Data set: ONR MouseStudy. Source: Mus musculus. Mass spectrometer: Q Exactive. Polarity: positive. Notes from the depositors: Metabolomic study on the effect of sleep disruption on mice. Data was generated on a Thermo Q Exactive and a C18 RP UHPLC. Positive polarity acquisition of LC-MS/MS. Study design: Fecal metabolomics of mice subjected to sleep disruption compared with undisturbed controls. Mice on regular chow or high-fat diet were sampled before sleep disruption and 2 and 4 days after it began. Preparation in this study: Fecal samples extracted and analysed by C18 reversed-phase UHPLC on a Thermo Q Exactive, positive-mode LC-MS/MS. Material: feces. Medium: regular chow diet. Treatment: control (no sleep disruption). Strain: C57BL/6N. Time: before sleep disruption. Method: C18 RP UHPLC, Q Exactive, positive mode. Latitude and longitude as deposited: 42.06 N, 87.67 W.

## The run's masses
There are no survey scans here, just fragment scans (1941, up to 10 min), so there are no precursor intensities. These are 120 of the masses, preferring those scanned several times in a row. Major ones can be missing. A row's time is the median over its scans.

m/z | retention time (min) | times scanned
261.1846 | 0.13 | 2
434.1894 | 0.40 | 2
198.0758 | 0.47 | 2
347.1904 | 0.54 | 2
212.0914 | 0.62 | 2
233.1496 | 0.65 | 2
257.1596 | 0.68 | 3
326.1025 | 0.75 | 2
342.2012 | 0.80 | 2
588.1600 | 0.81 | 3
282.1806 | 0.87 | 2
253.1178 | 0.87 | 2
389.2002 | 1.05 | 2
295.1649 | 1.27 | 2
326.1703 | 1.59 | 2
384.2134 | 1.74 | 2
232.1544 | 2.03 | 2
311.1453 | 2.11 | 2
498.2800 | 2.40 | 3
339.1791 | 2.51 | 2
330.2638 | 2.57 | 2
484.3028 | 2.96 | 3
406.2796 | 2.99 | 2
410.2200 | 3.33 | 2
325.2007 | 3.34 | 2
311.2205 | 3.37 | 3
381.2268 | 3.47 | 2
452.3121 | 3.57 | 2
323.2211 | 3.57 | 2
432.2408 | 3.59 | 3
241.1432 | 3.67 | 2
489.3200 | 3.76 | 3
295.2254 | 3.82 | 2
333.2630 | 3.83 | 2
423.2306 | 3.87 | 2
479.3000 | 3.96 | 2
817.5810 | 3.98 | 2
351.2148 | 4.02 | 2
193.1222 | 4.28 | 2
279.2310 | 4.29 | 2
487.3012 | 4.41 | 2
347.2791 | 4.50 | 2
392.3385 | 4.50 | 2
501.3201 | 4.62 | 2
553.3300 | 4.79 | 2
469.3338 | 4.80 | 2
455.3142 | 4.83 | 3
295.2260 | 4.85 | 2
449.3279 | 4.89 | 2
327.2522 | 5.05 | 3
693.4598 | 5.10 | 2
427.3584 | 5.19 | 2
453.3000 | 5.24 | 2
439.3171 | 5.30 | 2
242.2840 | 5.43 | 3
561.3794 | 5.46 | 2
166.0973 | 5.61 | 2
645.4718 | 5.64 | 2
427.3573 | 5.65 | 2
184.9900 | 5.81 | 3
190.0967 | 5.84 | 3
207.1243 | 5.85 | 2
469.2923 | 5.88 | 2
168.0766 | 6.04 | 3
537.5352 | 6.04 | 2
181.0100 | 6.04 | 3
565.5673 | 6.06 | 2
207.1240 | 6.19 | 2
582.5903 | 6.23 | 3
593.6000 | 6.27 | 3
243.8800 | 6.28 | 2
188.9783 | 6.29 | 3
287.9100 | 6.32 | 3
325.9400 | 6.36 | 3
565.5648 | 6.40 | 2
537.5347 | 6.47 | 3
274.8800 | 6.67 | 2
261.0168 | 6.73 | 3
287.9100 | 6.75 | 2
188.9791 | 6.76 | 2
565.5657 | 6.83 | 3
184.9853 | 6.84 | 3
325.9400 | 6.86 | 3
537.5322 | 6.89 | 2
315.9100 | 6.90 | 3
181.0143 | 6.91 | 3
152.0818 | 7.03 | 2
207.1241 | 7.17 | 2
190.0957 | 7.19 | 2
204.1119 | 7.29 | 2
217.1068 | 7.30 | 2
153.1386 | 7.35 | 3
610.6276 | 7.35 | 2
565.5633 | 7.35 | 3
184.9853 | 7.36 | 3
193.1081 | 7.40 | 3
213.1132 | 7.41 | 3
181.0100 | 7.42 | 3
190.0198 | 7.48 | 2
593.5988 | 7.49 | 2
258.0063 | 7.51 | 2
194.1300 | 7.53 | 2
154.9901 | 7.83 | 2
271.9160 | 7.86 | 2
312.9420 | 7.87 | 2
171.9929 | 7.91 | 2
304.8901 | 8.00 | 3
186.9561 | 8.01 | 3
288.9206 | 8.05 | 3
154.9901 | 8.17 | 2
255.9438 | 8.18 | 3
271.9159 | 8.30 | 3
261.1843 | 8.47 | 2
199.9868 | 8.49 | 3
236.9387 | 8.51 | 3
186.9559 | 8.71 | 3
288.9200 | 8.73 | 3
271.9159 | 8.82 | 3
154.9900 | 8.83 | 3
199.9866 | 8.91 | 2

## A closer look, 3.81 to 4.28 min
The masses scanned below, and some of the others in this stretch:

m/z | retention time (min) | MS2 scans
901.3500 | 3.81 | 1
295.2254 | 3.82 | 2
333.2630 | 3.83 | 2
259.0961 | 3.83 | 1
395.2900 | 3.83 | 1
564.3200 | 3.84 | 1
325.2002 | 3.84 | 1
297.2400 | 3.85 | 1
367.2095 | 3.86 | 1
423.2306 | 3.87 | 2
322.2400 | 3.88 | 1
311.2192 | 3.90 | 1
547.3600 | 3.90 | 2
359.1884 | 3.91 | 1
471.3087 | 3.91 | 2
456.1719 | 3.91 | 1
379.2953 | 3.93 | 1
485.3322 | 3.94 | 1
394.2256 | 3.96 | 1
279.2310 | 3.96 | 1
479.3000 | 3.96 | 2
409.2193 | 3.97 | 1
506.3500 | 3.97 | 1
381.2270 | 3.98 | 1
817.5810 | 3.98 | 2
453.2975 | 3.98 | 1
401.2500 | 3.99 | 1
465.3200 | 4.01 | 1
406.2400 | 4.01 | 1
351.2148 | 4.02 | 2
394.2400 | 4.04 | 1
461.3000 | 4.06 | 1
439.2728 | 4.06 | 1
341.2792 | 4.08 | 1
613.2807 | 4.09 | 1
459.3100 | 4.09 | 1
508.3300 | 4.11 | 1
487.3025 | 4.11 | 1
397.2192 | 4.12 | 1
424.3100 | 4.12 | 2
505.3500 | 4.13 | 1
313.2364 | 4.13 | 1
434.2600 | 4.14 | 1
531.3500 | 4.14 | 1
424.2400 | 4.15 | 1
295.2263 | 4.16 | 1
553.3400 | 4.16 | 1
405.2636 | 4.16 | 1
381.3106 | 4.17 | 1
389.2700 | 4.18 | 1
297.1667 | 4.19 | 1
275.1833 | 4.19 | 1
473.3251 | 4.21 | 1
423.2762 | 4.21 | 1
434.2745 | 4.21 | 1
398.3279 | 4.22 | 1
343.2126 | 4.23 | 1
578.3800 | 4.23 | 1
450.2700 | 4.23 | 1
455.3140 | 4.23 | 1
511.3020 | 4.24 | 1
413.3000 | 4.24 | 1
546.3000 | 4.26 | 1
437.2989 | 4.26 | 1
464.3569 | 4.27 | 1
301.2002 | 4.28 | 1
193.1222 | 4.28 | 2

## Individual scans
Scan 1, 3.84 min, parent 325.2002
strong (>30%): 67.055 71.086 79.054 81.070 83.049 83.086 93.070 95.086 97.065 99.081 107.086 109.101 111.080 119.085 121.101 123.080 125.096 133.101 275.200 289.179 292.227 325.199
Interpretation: The ion is C18H29O5+.
Peak formulas, by exact mass: 67.055 C5H7+ | 71.086 C5H11+ | 79.054 C6H7+ | 81.070 C6H9+ | 83.049 C5H7O+ | 83.086 C6H11+ | 93.070 C7H9+ | 95.086 C7H11+ | 97.065 C6H9O+ | 99.081 C6H11O+ | 107.086 C8H11+ | 109.101 C8H13+ | 111.080 C7H11O+ | 119.085 C9H11+ | 123.080 C8H11O+ | 125.096 C8H13O+ | 289.179 C18H25O3+ | 325.199 C18H29O5+ precursor

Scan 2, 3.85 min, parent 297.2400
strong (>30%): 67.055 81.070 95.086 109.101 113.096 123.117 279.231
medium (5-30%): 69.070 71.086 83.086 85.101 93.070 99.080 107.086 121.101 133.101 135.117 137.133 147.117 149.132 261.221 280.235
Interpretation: FA 18:1;O2, C18H34O4, [M+H-H2O]+ (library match). The places of the oxygens and of any double bond are not determined.
Peak formulas, by exact mass: 67.055 C5H7+ | 69.070 C5H9+ | 71.086 C5H11+ | 81.070 C6H9+ | 83.086 C6H11+ | 85.101 C6H13+ | 93.070 C7H9+ | 95.086 C7H11+ | 99.080 C6H11O+ | 107.086 C8H11+ | 109.101 C8H13+ | 113.096 C7H13O+ | 123.117 C9H15+ | 135.117 C10H15+ | 137.133 C10H17+ | 147.117 C11H15+ | 149.132 C11H17+ | 261.221 C18H29O+ | 279.231 C18H31O2+

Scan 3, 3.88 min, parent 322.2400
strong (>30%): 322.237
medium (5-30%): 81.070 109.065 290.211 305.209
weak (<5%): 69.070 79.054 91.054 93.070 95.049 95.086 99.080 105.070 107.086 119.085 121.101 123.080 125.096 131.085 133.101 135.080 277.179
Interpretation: The ion is C19H32NO3+.
Peak formulas, by exact mass: 69.070 C5H9+ | 79.054 C6H7+ | 81.070 C6H9+ | 91.054 C7H7+ | 93.070 C7H9+ | 95.049 C6H7O+ | 95.086 C7H11+ | 99.080 C6H11O+ | 105.070 C8H9+ | 107.086 C8H11+ | 109.065 C7H9O+ | 119.085 C9H11+ | 123.080 C8H11O+ | 125.096 C8H13O+ | 131.085 C10H11+ | 135.080 C9H11O+ | 277.179 C17H25O3+ | 290.211 C18H28NO2+ | 305.209 C19H29O3+ | 322.237 C19H32NO3+ precursor

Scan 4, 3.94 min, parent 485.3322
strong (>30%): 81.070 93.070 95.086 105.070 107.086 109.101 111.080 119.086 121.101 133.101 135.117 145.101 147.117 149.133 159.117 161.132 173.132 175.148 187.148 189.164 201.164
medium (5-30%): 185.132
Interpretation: C27H46N2NaO4+ fits the precursor's mass; [M+Na]+ of C27H46N2O4. Structure not assigned.
Peak formulas, by exact mass: 81.070 C6H9+ | 93.070 C7H9+ | 95.086 C7H11+ | 105.070 C8H9+ | 107.086 C8H11+ | 109.101 C8H13+ | 111.080 C7H11O+ | 119.086 C9H11+ | 135.117 C10H15+ | 145.101 C11H13+ | 147.117 C11H15+ | 149.133 C11H17+ | 159.117 C12H15+ | 161.132 C12H17+ | 173.132 C13H17+ | 175.148 C13H19+ | 185.132 C14H17+ | 187.148 C14H19+ | 189.164 C14H21+ | 201.164 C15H21+

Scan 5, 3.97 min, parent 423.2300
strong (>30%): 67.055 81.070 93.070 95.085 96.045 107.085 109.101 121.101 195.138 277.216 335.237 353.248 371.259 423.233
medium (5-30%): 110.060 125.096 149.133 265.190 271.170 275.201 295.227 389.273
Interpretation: By mass alone: 149.133 C11H17+, 109.101 C8H13+, 107.085 C8H11+, 95.085 C7H11+, 93.070 C7H9+, 81.070 C6H9+, 67.055 C5H7+.

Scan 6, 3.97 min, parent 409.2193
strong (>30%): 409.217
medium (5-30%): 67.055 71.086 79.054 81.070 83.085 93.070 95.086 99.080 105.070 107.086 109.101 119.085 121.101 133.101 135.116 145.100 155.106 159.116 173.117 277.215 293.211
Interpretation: By mass alone: 119.085 C9H11+, 109.101 C8H13+, 107.086 C8H11+, 105.070 C8H9+, 95.086 C7H11+, 93.070 C7H9+, 83.085 C6H11+, 81.070 C6H9+, 79.054 C6H7+, 71.086 C5H11+, 67.055 C5H7+.

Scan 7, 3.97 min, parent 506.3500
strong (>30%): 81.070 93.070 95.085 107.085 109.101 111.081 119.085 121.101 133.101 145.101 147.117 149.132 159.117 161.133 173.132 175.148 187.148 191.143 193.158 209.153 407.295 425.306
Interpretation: Precursor ion composition C29H48NO6+; no structure assigned.
Peak formulas, by exact mass: 81.070 C6H9+ | 93.070 C7H9+ | 95.085 C7H11+ | 107.085 C8H11+ | 109.101 C8H13+ | 111.081 C7H11O+ | 119.085 C9H11+ | 145.101 C11H13+ | 147.117 C11H15+ | 149.132 C11H17+ | 159.117 C12H15+ | 161.133 C12H17+ | 173.132 C13H17+ | 175.148 C13H19+ | 187.148 C14H19+ | 191.143 C13H19O+ | 193.158 C13H21O+ | 209.153 C13H21O2+ | 407.295 C28H39O2+ | 425.306 C28H41O3+

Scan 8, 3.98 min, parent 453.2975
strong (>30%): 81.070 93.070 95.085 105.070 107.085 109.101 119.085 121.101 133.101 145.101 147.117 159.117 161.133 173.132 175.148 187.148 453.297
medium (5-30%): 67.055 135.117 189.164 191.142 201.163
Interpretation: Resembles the [M+H]+ spectrum of a known compound (CC1(C(=O)O)CCC2(C)CCC3(C)C(=C2C1)CC(=O)C1C2(C)CCC(=O)C(C)(C)C2CCC13C, m/z 469.3312); the precursor differs by -CH4. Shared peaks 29, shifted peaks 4. So [M+H]+ of C29H40O4. The formula is firmer than the structure.
Peak formulas, by exact mass: 67.055 C5H7+ | 81.070 C6H9+ | 93.070 C7H9+ | 95.085 C7H11+ | 105.070 C8H9+ | 107.085 C8H11+ | 109.101 C8H13+ | 119.085 C9H11+ | 135.117 C10H15+ | 145.101 C11H13+ | 147.117 C11H15+ | 159.117 C12H15+ | 161.133 C12H17+ | 173.132 C13H17+ | 175.148 C13H19+ | 187.148 C14H19+ | 189.164 C14H21+ | 453.297 C29H41O4+ precursor

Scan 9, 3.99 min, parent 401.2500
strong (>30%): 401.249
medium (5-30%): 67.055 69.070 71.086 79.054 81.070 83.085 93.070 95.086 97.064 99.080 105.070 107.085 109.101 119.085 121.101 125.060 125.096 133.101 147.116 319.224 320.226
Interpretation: By mass alone: 109.101 C8H13+, 107.085 C8H11+, 105.070 C8H9+, 95.086 C7H11+, 93.070 C7H9+, 83.085 C6H11+, 81.070 C6H9+, 79.054 C6H7+, 71.086 C5H11+, 69.070 C5H9+, 67.055 C5H7+.

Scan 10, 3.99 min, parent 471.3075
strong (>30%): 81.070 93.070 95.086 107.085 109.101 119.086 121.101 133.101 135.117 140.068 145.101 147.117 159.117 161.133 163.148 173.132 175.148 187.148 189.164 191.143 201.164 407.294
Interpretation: The ion is C29H43O5+.
Peak formulas, by exact mass: 81.070 C6H9+ | 93.070 C7H9+ | 95.086 C7H11+ | 107.085 C8H11+ | 109.101 C8H13+ | 119.086 C9H11+ | 135.117 C10H15+ | 145.101 C11H13+ | 147.117 C11H15+ | 159.117 C12H15+ | 161.133 C12H17+ | 163.148 C12H19+ | 173.132 C13H17+ | 175.148 C13H19+ | 187.148 C14H19+ | 189.164 C14H21+ | 191.143 C13H19O+ | 201.164 C15H21+ | 407.294 C28H39O2+

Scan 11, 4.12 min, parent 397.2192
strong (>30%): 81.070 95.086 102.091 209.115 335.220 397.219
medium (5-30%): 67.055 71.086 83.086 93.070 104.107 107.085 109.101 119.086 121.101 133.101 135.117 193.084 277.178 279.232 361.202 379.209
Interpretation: Neutral losses: H2O to 379.209. By mass alone: 135.117 C10H15+, 119.086 C9H11+, 109.101 C8H13+, 107.085 C8H11+, 104.107 C5H14NO+, 95.086 C7H11+, 93.070 C7H9+, 83.086 C6H11+, 81.070 C6H9+, 71.086 C5H11+, 67.055 C5H7+. Often a marker: 104.107 (choline); isomers are possible.

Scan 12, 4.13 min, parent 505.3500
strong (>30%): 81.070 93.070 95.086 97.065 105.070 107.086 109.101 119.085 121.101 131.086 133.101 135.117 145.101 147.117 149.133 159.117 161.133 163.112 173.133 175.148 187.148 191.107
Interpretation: The ion is C30H49O6+.
Peak formulas, by exact mass: 81.070 C6H9+ | 93.070 C7H9+ | 95.086 C7H11+ | 97.065 C6H9O+ | 105.070 C8H9+ | 107.086 C8H11+ | 109.101 C8H13+ | 119.085 C9H11+ | 131.086 C10H11+ | 135.117 C10H15+ | 145.101 C11H13+ | 147.117 C11H15+ | 149.133 C11H17+ | 159.117 C12H15+ | 161.133 C12H17+ | 163.112 C11H15O+ | 173.133 C13H17+ | 175.148 C13H19+ | 187.148 C14H19+ | 191.107 C12H15O2+

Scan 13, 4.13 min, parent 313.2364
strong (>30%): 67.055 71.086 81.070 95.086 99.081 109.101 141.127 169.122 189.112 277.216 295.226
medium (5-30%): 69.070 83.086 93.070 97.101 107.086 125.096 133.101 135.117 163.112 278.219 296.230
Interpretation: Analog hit: FA 18:2;O | [M+H]+ | delta +15.9949 | +O. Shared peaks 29, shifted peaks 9. So [M+H]+ of C18H32O4. The link is tentative.
Peak formulas, by exact mass: 67.055 C5H7+ | 69.070 C5H9+ | 71.086 C5H11+ | 81.070 C6H9+ | 83.086 C6H11+ | 93.070 C7H9+ | 95.086 C7H11+ | 97.101 C7H13+ | 99.081 C6H11O+ | 107.086 C8H11+ | 109.101 C8H13+ | 125.096 C8H13O+ | 135.117 C10H15+ | 163.112 C11H15O+ | 169.122 C10H17O2+ | 189.112 C9H17O4+ | 277.216 C18H29O2+ | 295.226 C18H31O3+

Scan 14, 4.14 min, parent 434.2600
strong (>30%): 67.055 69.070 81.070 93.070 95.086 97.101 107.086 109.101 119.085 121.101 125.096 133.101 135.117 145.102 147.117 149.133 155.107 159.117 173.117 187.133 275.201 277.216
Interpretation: By mass alone: 159.117 C12H15+, 149.133 C11H17+, 147.117 C11H15+, 145.102 C11H13+, 135.117 C10H15+, 119.085 C9H11+, 109.101 C8H13+, 107.086 C8H11+, 97.101 C7H13+, 95.086 C7H11+, 93.070 C7H9+, 81.070 C6H9+, 69.070 C5H9+, 67.055 C5H7+.

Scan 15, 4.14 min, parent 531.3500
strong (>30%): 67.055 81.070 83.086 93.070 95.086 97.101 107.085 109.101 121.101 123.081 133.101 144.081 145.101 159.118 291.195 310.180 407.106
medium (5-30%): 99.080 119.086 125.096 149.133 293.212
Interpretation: By mass alone: 159.118 C12H15+, 149.133 C11H17+, 145.101 C11H13+, 144.081 C10H10N+, 119.086 C9H11+, 109.101 C8H13+, 107.085 C8H11+, 97.101 C7H13+, 95.086 C7H11+, 93.070 C7H9+, 83.086 C6H11+, 81.070 C6H9+, 67.055 C5H7+.

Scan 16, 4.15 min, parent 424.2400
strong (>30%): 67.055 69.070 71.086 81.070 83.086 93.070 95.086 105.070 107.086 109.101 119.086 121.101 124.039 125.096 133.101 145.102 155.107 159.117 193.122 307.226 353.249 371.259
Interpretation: By mass alone: 159.117 C12H15+, 145.102 C11H13+, 119.086 C9H11+, 109.101 C8H13+, 107.086 C8H11+, 105.070 C8H9+, 95.086 C7H11+, 93.070 C7H9+, 83.086 C6H11+, 81.070 C6H9+, 71.086 C5H11+, 69.070 C5H9+, 67.055 C5H7+.

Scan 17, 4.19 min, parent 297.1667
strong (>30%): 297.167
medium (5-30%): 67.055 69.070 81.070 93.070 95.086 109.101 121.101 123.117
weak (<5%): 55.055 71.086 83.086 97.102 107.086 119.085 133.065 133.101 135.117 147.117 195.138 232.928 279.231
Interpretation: Likely formula C14H26O5 ([M+Na]+, ion C14H26NaO5+). Likely class: Fatty Acyls. This ion alone may not settle the call.
Peak formulas, by exact mass: 55.055 C4H7+ | 67.055 C5H7+ | 69.070 C5H9+ | 71.086 C5H11+ | 81.070 C6H9+ | 83.086 C6H11+ | 93.070 C7H9+ | 95.086 C7H11+ | 97.102 C7H13+ | 107.086 C8H11+ | 109.101 C8H13+ | 119.085 C9H11+ | 123.117 C9H15+ | 133.065 C9H9O+ | 135.117 C10H15+ | 147.117 C11H15+ | 195.138 C12H19O2+ | 297.167 C14H26NaO5+ precursor

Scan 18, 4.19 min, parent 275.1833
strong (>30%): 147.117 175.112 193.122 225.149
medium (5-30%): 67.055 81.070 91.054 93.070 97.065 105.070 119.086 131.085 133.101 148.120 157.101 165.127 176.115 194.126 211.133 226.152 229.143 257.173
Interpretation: Elutes with scan 17, and the two masses fit one molecule, C14H26O5, as [M+Na]+ there and [M+H]+ here. That would make the ion C14H27O5+.
Chance of each structure for C14H26O5 [M+H]+: dimethyl 3-hydroxydodecanedioate, COC(=O)CCCCCCCCC(O)CC(=O)OC 15% | dimethyl 6-(hydroxymethyl)undecanedioate, COC(=O)CCCCC(CO)CCCCC(=O)OC 4% | something else 81%
Peak formulas, by exact mass: 67.055 C5H7+ | 81.070 C6H9+ | 91.054 C7H7+ | 93.070 C7H9+ | 97.065 C6H9O+ | 105.070 C8H9+ | 119.086 C9H11+ | 131.085 C10H11+ | 147.117 C11H15+ | 157.101 C12H13+ | 165.127 C11H17O+ | 175.112 C12H15O+ | 193.122 C12H17O2+ | 211.133 C12H19O3+ | 225.149 C13H21O3+ | 229.143 C12H21O4+ | 257.173 C14H25O4+

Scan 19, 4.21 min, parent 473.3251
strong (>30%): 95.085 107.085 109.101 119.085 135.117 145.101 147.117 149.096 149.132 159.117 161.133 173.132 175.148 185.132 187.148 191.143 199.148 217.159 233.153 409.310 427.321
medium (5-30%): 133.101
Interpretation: Level 3: related to the [M+H]+ ion of Platanic acid, CC(=O)C1CCC2(C(=O)O)CCC3(C)C(CCC4C5(C)CCC(O)C(C)(C)C5CCC43C)C12, with +O -H2 (+13.9793 Da). (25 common, 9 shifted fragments) Likely C29H44O5, observed as [M+H]+. The scaffold is a hypothesis.
Peak formulas, by exact mass: 95.085 C7H11+ | 107.085 C8H11+ | 109.101 C8H13+ | 119.085 C9H11+ | 135.117 C10H15+ | 145.101 C11H13+ | 147.117 C11H15+ | 149.096 C10H13O+ | 149.132 C11H17+ | 159.117 C12H15+ | 161.133 C12H17+ | 173.132 C13H17+ | 175.148 C13H19+ | 185.132 C14H17+ | 187.148 C14H19+ | 191.143 C13H19O+ | 217.159 C15H21O+ | 233.153 C15H21O2+ | 409.310 C28H41O2+ | 427.321 C28H43O3+

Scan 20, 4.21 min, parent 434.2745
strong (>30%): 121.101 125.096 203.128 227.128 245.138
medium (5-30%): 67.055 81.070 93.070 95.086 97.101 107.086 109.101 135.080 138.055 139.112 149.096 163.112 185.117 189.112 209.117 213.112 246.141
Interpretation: The ion is C21H40NO8+.
Peak formulas, by exact mass: 67.055 C5H7+ | 81.070 C6H9+ | 93.070 C7H9+ | 95.086 C7H11+ | 97.101 C7H13+ | 107.086 C8H11+ | 109.101 C8H13+ | 125.096 C8H13O+ | 135.080 C9H11O+ | 139.112 C9H15O+ | 149.096 C10H13O+ | 163.112 C11H15O+ | 185.117 C10H17O3+ | 189.112 C9H17O4+ | 203.128 C10H19O4+ | 209.117 C12H17O3+ | 213.112 C11H17O4+ | 227.128 C12H19O4+ | 245.138 C12H21O5+

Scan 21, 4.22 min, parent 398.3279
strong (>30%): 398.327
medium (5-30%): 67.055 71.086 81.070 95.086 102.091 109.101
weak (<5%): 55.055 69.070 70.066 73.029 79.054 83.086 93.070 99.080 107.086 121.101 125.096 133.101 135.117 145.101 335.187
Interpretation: The ion is C23H44NO4+.
Peak formulas, by exact mass: 55.055 C4H7+ | 67.055 C5H7+ | 69.070 C5H9+ | 70.066 C4H8N+ | 71.086 C5H11+ | 73.029 C3H5O2+ | 79.054 C6H7+ | 81.070 C6H9+ | 83.086 C6H11+ | 93.070 C7H9+ | 95.086 C7H11+ | 99.080 C6H11O+ | 102.091 C5H12NO+ | 107.086 C8H11+ | 109.101 C8H13+ | 125.096 C8H13O+ | 135.117 C10H15+ | 145.101 C11H13+ | 398.327 C23H44NO4+ precursor

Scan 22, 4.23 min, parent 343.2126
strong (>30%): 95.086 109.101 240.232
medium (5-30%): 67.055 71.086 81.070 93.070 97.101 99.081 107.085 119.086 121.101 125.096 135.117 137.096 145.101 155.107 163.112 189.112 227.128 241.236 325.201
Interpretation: Tentative composition C18H31O6+.
Peak formulas, by exact mass: 67.055 C5H7+ | 71.086 C5H11+ | 81.070 C6H9+ | 93.070 C7H9+ | 95.086 C7H11+ | 97.101 C7H13+ | 99.081 C6H11O+ | 107.085 C8H11+ | 109.101 C8H13+ | 119.086 C9H11+ | 125.096 C8H13O+ | 135.117 C10H15+ | 137.096 C9H13O+ | 145.101 C11H13+ | 155.107 C9H15O2+ | 163.112 C11H15O+ | 189.112 C9H17O4+ | 227.128 C12H19O4+ | 325.201 C18H29O5+

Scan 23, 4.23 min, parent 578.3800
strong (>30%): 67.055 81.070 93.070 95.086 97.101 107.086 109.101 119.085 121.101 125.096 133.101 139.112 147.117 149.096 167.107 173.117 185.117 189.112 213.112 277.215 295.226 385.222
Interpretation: By mass alone: 147.117 C11H15+, 119.085 C9H11+, 109.101 C8H13+, 107.086 C8H11+, 97.101 C7H13+, 95.086 C7H11+, 93.070 C7H9+, 81.070 C6H9+, 67.055 C5H7+. Ranked ion formulas (unconfirmed): C29H57NO8P+, score 0.31; C31H52N3O7+, score 0.10.

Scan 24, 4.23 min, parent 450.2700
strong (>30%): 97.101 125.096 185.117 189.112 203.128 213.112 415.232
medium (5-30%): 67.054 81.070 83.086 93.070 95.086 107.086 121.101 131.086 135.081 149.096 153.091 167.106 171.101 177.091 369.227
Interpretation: Neutral losses: H2O + NH3 to 415.232. By mass alone: 131.086 C10H11+, 107.086 C8H11+, 97.101 C7H13+, 95.086 C7H11+, 93.070 C7H9+, 83.086 C6H11+, 81.070 C6H9+, 67.054 C5H7+. Ranked ion formulas (unconfirmed): C21H40NO9+, score 0.43.

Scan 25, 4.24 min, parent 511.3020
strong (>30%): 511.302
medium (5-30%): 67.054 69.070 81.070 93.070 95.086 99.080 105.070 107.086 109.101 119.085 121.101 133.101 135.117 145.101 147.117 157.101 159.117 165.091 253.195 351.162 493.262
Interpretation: By mass alone: 159.117 C12H15+, 157.101 C12H13+, 147.117 C11H15+, 145.101 C11H13+, 135.117 C10H15+, 119.085 C9H11+, 109.101 C8H13+, 107.086 C8H11+, 105.070 C8H9+, 95.086 C7H11+, 93.070 C7H9+, 81.070 C6H9+, 69.070 C5H9+, 67.054 C5H7+. Ranked ion formulas (unconfirmed): C24H48O9P+, score 0.37.

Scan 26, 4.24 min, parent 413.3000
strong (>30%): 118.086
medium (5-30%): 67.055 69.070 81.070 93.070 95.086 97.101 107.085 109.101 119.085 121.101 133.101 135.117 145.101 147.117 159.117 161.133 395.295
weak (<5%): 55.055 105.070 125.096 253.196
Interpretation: Ranked ion formulas (unconfirmed): C22H41N2O5+, score 0.51. Assuming C22H41N2O5+: assigned ions: 253.196 C19H25+, 161.133 C12H17+, 159.117 C12H15+, 147.117 C11H15+, 145.101 C11H13+, 135.117 C10H15+, 125.096 C8H13O+, 119.085 C9H11+, 118.086 C5H12NO2+, 109.101 C8H13+, 107.085 C8H11+, 105.070 C8H9+, 97.101 C7H13+, 95.086 C7H11+, 93.070 C7H9+, 81.070 C6H9+, 69.070 C5H9+, 67.055 C5H7+, 55.055 C4H7+.

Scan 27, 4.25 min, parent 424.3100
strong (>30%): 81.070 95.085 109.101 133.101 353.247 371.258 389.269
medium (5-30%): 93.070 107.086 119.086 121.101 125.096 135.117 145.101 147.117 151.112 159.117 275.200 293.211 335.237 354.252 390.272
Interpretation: By mass alone: 159.117 C12H15+, 147.117 C11H15+, 145.101 C11H13+, 135.117 C10H15+, 119.086 C9H11+, 109.101 C8H13+, 107.086 C8H11+, 95.085 C7H11+, 93.070 C7H9+, 81.070 C6H9+.

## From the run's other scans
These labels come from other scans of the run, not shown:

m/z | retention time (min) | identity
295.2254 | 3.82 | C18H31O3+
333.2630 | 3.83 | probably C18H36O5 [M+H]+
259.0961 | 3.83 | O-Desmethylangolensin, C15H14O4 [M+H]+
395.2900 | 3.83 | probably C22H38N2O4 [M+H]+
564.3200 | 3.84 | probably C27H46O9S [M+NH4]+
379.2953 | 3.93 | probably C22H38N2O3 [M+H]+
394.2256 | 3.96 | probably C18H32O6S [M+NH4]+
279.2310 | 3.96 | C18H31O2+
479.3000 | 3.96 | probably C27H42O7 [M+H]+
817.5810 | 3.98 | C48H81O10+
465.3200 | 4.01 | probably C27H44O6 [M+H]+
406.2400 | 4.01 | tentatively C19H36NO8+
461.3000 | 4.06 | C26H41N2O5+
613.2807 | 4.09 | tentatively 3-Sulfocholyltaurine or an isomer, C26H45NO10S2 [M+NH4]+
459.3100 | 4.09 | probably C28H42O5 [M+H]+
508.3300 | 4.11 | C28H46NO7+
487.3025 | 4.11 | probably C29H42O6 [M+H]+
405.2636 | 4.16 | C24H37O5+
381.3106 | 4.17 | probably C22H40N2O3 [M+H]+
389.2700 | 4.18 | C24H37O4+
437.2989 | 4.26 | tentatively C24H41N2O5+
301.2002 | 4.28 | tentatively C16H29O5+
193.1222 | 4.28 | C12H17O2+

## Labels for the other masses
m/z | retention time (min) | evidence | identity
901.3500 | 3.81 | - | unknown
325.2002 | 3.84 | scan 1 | C18H29O5+
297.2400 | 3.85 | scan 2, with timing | putatively FA 18:1;O2, C18H34O4 [M+H-H2O]+, though it may just be [M+H-2H2O]+ of the molecule that gives 333.2630 (C18H36O5)
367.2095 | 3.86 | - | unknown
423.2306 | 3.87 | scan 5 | unknown
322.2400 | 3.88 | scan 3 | C19H32NO3+
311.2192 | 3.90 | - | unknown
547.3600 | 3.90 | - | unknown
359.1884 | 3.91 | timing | probably [M+H-H2O]+ of the molecule that gives 394.2256 (C18H32O6S)
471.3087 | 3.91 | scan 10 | C29H43O5+
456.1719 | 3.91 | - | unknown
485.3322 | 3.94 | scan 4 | probably C27H46N2O4 [M+Na]+
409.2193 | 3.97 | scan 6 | unknown
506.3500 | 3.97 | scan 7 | C29H48NO6+
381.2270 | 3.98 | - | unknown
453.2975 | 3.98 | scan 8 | probably C29H40O4 [M+H]+
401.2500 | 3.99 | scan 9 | unknown
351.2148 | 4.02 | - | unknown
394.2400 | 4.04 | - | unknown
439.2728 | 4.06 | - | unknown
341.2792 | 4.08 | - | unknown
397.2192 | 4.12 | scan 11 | unknown
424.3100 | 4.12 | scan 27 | unknown
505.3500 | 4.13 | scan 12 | C30H49O6+
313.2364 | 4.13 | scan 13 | probably C18H32O4 [M+H]+
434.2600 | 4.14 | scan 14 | unknown
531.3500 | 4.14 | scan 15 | unknown
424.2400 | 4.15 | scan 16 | unknown
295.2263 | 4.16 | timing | probably [M+H-H2O]+ of the molecule that gives 313.2364 (C18H32O4)
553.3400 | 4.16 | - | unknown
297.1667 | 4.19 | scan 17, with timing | probably [M+Na]+ of the molecule that gives 275.1833 (C14H26O5)
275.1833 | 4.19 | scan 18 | probably C14H26O5 [M+H]+
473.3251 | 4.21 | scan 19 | probably C29H44O5 [M+H]+
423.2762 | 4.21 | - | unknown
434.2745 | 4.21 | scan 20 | C21H40NO8+
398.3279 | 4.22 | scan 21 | C23H44NO4+
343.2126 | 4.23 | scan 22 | tentatively C18H31O6+
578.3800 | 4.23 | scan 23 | unknown
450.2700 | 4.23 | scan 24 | unknown
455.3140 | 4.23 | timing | probably [M+H-H2O]+ of the molecule that gives 473.3251 (C29H44O5)
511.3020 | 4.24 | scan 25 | unknown
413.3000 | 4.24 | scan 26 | unknown
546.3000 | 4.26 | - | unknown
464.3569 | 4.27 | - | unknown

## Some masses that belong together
- At 3.96 min, 2 masses probably come from one molecule, C18H32O6S: 394.2256 [M+NH4]+ and 359.1884 [M+H-H2O]+.
- At 4.13 min, 2 masses probably come from one molecule, C18H32O4: 313.2364 [M+H]+ and 295.2263 [M+H-H2O]+.
- At 4.19 min, 2 masses probably come from one molecule, C14H26O5: 275.1833 [M+H]+ and 297.1667 [M+Na]+.
- At 4.21 min, 2 masses probably come from one molecule, C29H44O5: 473.3251 [M+H]+ and 455.3140 [M+H-H2O]+.